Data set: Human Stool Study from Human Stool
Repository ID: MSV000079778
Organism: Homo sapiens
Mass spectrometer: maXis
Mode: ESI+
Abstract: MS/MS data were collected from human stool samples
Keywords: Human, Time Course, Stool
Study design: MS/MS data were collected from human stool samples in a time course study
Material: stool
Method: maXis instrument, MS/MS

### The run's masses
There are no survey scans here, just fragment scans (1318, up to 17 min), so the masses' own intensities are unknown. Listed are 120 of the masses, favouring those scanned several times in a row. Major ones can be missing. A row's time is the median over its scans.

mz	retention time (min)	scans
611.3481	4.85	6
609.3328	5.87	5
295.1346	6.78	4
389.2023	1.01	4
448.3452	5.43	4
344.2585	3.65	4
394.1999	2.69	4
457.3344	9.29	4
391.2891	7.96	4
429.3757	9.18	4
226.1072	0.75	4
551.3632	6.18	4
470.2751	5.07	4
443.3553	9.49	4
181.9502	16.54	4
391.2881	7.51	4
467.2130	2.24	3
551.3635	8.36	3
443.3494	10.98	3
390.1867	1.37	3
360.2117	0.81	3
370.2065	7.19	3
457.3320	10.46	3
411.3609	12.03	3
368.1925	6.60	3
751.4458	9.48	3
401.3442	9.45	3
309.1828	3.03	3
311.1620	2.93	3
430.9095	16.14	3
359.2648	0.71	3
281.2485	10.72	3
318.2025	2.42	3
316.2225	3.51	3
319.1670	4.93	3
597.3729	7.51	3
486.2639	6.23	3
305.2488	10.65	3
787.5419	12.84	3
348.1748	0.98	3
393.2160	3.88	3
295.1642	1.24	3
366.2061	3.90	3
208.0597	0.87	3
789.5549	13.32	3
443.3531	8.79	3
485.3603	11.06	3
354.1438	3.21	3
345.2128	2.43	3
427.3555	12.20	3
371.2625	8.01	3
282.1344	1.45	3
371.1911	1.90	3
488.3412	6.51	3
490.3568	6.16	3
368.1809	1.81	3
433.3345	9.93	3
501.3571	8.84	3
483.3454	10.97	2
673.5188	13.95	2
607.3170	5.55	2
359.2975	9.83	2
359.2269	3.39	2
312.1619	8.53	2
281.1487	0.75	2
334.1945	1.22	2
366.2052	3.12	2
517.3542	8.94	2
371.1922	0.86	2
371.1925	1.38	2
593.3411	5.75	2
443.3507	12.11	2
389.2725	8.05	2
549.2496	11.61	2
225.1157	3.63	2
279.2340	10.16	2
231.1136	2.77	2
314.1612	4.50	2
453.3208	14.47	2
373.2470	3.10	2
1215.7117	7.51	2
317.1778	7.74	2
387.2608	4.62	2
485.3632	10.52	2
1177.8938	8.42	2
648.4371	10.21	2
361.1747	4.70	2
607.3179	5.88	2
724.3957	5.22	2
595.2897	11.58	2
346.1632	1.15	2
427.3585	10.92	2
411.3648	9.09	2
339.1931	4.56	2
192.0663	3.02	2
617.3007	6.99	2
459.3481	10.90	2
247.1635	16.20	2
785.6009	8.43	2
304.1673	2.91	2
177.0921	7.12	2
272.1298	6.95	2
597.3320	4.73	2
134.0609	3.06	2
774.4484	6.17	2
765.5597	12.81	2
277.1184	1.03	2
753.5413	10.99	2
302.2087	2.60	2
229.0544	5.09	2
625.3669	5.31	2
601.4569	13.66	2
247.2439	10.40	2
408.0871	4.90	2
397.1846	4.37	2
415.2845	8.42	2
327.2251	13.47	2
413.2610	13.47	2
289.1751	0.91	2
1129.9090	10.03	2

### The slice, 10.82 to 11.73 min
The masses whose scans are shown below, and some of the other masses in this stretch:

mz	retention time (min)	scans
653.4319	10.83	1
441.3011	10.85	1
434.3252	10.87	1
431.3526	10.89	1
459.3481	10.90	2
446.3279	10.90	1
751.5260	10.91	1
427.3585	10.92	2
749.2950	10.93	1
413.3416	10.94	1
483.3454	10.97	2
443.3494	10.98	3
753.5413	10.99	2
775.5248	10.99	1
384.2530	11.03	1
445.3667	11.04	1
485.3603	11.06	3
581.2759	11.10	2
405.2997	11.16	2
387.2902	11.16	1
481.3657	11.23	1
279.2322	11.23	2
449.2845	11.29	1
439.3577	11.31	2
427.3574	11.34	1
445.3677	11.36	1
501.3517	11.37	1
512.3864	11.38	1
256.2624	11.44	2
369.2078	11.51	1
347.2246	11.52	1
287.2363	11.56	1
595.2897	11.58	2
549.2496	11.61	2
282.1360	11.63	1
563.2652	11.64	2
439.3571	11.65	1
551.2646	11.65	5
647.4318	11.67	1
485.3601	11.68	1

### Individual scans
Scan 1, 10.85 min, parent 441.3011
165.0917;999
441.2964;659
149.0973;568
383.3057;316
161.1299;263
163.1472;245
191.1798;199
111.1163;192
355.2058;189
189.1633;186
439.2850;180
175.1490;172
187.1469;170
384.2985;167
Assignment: By mass alone: 149.0973 C10H13O+, 111.1163 C8H15+. No formula scored well. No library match.

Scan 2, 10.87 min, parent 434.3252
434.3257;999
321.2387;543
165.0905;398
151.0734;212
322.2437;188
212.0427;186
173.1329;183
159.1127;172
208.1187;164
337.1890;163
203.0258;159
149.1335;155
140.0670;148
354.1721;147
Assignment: By mass alone: 173.1329 C13H17+, 149.1335 C11H17+. No formula scored well. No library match.

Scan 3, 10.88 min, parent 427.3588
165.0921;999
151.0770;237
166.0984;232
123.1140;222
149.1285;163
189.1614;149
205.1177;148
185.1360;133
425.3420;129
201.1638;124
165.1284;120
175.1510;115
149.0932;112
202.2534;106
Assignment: Ion formula probably C29H47O2+.

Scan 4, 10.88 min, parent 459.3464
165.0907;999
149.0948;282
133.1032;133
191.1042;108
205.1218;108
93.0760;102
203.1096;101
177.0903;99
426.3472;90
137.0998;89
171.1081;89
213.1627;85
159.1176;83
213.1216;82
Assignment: By mass alone: 159.1176 C12H15+. No formula scored well. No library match.

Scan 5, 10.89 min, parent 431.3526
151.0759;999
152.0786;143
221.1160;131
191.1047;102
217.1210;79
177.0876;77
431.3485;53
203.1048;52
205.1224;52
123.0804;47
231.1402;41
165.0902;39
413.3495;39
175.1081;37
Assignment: Ion formula probably C28H47O3+. A better scan would help confirm this. Confidence 0.85.
Peak formulas, by exact mass:
  231.1402 C15H19O2+
  205.1224 C13H17O2+
  151.0759 C9H11O2+
  123.0804 C8H11O+

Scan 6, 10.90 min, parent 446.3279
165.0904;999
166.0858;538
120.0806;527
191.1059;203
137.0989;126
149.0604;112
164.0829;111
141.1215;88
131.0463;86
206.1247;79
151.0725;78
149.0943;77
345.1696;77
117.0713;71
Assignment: Ion formula probably C27H44NO4+. A better scan would help confirm this.

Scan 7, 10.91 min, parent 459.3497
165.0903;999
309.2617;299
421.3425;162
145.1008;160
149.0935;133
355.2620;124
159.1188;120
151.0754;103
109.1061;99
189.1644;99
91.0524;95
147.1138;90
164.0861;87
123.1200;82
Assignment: No formula scored well. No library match.

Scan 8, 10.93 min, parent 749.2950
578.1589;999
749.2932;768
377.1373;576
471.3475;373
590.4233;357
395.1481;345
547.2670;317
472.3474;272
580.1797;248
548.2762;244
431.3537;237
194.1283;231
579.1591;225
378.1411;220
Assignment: Ion formula probably C42H46NaO11+. A better scan would help confirm this.

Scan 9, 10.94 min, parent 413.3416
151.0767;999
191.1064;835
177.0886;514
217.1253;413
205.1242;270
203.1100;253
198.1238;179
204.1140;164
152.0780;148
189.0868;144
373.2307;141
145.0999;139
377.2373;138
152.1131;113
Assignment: Formula candidates: C23H45N2O4+ 0.16. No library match.

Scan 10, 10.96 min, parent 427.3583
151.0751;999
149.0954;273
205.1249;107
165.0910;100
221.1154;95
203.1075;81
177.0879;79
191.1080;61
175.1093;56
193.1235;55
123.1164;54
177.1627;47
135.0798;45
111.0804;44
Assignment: Ion formula probably C29H47O2+. Confidence 0.59.
Structure candidates for C29H46O2 [M+H]+, most likely first:
  39% CCCCCC=CCC=CCCCCCCCC1(C)CCc2cc(O)c(C)c(C)c2O1
  61% not listed
Peak formulas, by exact mass:
  203.1075 C13H15O2+
  193.1235 C12H17O2+
  191.1080 C12H15O2+
  165.0910 C10H13O2+
  151.0751 C9H11O2+
  123.1164 C9H15+
  111.0804 C7H11O+

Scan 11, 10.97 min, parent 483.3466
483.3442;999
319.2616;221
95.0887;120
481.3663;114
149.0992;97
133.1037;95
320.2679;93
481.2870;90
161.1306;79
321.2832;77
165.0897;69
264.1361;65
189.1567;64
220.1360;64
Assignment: No formula scored well. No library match.

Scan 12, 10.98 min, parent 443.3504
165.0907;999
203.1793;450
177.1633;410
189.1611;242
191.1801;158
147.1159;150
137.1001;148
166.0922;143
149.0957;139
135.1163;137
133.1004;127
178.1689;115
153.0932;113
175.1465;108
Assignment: No formula scored well. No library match.

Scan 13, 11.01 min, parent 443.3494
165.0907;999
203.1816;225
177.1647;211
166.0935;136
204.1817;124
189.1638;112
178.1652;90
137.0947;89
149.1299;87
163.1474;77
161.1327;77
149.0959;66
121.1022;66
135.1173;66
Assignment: By mass alone: 161.1327 C12H17+, 135.1173 C10H15+, 121.1022 C9H13+. No formula scored well. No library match.

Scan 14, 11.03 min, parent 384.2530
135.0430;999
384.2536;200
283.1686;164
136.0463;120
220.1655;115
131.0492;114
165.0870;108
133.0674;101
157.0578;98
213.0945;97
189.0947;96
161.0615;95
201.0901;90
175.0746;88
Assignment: No formula scored well. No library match.

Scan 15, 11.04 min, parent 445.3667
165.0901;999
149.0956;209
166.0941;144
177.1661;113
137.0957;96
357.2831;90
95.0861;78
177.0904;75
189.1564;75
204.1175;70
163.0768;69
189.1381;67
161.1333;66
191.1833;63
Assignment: By mass alone: 161.1333 C12H17+, 95.0861 C7H11+. No formula scored well. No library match.

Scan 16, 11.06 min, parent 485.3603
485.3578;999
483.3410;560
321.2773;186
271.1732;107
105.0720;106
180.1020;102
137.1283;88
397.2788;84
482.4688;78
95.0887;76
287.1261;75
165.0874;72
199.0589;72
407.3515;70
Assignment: No formula scored well. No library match.

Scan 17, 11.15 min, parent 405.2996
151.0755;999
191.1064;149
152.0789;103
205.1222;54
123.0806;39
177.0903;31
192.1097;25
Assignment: Likely 11'-Carboxy-gamma-chromanol, Cc1c(O)cc2c(c1C)OC(C)(CCCC(C)CCCC(C)CCC(=O)O)CC2 or a close isomer (C25H40O4, [M+H]+). Confidence 0.71. Likely class: Prenol lipids.
Peak formulas, by exact mass:
  205.1222 C13H17O2+
  191.1064 C12H15O2+
  151.0755 C9H11O2+

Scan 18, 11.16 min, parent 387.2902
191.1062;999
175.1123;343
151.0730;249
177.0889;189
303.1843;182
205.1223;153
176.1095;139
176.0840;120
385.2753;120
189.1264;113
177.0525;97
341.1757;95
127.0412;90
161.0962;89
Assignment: Ion formula probably C25H39O3+. A better scan would help confirm this. Confidence 0.80.
Structure candidates for C25H38O3 [M+H]+, most likely first:
  28% Dexanabinol, CCCCCCC(C)(C)c1cc(O)c2c(c1)OC(C)(C)C1CC=C(CO)CC21
  6% 6-epi-ophiobolin C, CC(C)=CCCC(C)C1CCC2(C)CC3C(C(=O)CC3(C)O)C(C=O)=CCC12
  3% CCCCCCC(C)(C)c1cc(O)c2c(c1)OC(C)(C)C1CCC(CO)=CC21
  63% not listed
Peak formulas, by exact mass:
  205.1223 C13H17O2+
  191.1062 C12H15O2+
  176.0840 C11H12O2+•
  175.1123 C12H15O+
  161.0962 C11H13O+

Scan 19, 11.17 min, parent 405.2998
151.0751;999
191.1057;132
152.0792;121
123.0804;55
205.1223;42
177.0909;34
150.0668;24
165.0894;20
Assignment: Likely 11'-Carboxy-gamma-chromanol, Cc1c(O)cc2c(c1C)OC(C)(CCCC(C)CCCC(C)CCC(=O)O)CC2 or a close isomer (C25H40O4, [M+H]+). Confidence 0.71. Likely class: Prenol lipids.
Peak formulas, by exact mass:
  205.1223 C13H17O2+
  151.0751 C9H11O2+
  123.0804 C8H11O+

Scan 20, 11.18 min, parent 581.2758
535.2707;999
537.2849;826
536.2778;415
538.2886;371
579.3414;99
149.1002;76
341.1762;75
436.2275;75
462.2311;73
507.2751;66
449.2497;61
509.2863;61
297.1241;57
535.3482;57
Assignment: Ion C34H37N4O5+, likely [M+H]+ of C34H36N4O5; structure open. Confidence 0.88.
Structure candidates for C34H36N4O5 [M+H]+, most likely first:
  44% C=Cc1c2[nH]c(c1C)C=C1NC(=C3c4[nH]c(c(C)c4C(=O)C3C(=O)O)C=c3[nH]c(c(C)c3CC)=C2)C(CCC(=O)O)C1C
  8% C=Cc1c(C)c2cc3nc(c(CC(=O)O)c4[nH]c(cc5nc(cc1[nH]2)C(C)=C5CC)c(C)c4C(=O)O)C(CCC=O)C3C
  8% CCC1=C(C)c2cc3nc(cc4[nH]c(c5c6[nH]c(cc1n2)c(C)c6C(=O)OC5=O)C(CCC(=O)O)C4C)C(C)=C3C(C)C
  40% not listed
Peak formulas, by exact mass:
  537.2849 C33H37N4O3+ loss of CO2
  536.2778 C33H36N4O3+•
  535.2707 C33H35N4O3+ loss of CH2O2
  462.2311 C28H32NO5+
  449.2497 C32H33O2+
  297.1241 C17H17N2O3+

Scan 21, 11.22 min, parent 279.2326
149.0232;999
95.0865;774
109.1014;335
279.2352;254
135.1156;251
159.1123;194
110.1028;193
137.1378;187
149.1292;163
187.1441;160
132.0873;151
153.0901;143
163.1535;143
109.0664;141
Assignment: The ion is C18H31O2+. A better scan would help confirm this. Much of the strong signal is not assigned to this ion.

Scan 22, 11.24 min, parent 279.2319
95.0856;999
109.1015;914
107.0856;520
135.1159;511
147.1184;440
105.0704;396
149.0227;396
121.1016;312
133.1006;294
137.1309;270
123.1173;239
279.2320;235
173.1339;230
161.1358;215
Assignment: Tentatively the lipid FA 18:3 (C18H30O2, [M+H]+). Confidence 0.52.
Peak formulas, by exact mass:
  279.2320 precursor
  147.1184 C11H15+
  123.1173 C9H15+
  121.1016 C9H13+
  109.1015 C8H13+
  107.0856 C8H11+
  105.0704 C8H9+
  95.0856 C7H11+

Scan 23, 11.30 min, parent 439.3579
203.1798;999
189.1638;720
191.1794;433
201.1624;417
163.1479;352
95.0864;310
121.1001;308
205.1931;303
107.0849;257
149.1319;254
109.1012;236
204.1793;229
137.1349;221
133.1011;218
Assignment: The ion is C30H47O2+. Confidence 1.00.
Peak formulas, by exact mass:
  203.1798 C15H23+
  191.1794 C14H23+
  189.1638 C14H21+
  163.1479 C12H19+
  133.1011 C10H13+
  109.1012 C8H13+
  95.0864 C7H11+

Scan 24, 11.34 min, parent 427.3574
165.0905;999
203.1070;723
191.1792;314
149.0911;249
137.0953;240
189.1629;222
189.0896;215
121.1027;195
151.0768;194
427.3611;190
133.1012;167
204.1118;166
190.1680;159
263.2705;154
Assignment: Ion formula probably C29H47O2+. A better scan would help confirm this.

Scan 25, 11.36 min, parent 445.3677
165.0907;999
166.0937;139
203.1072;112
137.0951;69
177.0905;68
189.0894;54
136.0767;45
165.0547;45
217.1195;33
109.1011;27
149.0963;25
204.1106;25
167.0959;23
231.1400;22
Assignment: The ion is C29H49O3+. Confidence 1.00. Likely class: Prenol lipids.
Structure candidates for C29H48O3 [M+H]+, most likely first:
  7% Cc1c(C)c2c(c(C)c1O)CC(=O)C(C)(CCCC(C)CCCC(C)CCCC(C)C)O2
  5% Cc1c(C)c2c(c(C)c1O)CCC(C)(CCCC(C)CCCC(C)CCCC(C)C=O)O2 (in silico)
  88% not listed
Peak formulas, by exact mass:
  203.1072 C13H15O2+
  165.0907 C10H13O2+
  165.0547 C9H9O3+

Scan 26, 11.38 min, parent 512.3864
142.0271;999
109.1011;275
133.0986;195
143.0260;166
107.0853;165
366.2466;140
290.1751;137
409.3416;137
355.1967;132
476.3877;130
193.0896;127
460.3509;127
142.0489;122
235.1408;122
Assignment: Ion formula probably C29H55NO4P+. A better scan would help confirm this.

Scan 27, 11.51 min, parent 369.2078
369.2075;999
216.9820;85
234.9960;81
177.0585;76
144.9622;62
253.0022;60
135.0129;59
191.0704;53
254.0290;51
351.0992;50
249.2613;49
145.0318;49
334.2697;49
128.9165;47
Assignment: Ion formula probably C18H34NaO4S+. This ion alone may not settle the call.

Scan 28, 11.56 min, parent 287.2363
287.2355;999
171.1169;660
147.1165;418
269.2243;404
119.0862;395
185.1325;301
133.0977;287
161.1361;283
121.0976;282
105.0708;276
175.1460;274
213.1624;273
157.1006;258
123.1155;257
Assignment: Mass differences fit H2O to 269.2243. By mass alone: 171.1169 C13H15+, 119.0862 C9H11+, 105.0708 C8H9+. Formula candidates: C15H31N2O3+ 0.28. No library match.

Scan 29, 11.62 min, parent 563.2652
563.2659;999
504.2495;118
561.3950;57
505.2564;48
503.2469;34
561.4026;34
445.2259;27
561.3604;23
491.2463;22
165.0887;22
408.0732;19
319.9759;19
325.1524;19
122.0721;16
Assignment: Ion formula probably C31H40NaO8+.

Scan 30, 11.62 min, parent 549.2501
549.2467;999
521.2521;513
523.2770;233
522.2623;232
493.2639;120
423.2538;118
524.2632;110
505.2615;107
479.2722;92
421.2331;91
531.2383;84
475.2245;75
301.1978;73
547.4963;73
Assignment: Mass differences fit H2O to 531.2383, CO to 521.2521. No formula scored well. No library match.

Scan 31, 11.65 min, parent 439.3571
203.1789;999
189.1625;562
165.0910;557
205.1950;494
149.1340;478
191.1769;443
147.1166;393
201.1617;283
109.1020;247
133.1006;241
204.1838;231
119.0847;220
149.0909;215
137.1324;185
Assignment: Ion formula probably C30H47O2+. A better scan would help confirm this.

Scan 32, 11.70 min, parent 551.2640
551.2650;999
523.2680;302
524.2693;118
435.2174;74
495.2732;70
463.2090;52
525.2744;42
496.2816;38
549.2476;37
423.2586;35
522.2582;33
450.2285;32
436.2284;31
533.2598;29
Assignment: Mass differences fit CO to 523.2680. No formula scored well. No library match.

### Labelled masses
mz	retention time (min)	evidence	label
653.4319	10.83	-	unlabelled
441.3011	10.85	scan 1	unlabelled
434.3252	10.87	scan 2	unlabelled
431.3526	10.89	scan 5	tentatively C28H47O3+
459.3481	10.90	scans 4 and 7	unlabelled
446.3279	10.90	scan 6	tentatively C27H44NO4+
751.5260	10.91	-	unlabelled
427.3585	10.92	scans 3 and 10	tentatively C29H47O2+
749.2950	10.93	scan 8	tentatively C42H46NaO11+
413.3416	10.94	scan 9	unlabelled
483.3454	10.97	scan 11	unlabelled
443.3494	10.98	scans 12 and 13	unlabelled
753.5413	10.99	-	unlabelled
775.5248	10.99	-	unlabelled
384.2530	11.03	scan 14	unlabelled
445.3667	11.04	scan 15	unlabelled
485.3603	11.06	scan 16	unlabelled
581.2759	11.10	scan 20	probably C34H36N4O5 [M+H]+
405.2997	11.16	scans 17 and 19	likely 11'-Carboxy-gamma-chromanol or an isomer, C25H40O4 [M+H]+
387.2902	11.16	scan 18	tentatively C25H39O3+
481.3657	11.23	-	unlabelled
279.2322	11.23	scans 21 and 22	tentatively FA 18:3, C18H30O2 [M+H]+
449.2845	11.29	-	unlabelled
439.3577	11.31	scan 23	C30H47O2+
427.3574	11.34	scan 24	tentatively C29H47O2+
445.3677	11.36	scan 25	C29H49O3+
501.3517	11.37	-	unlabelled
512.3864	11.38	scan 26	tentatively C29H55NO4P+
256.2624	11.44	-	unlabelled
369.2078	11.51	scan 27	tentatively C18H34NaO4S+
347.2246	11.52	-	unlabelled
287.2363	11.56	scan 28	unlabelled
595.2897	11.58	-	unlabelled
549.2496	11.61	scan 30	unlabelled
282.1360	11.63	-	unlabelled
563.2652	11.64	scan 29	tentatively C31H40NaO8+
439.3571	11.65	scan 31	tentatively C30H47O2+
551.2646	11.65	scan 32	unlabelled
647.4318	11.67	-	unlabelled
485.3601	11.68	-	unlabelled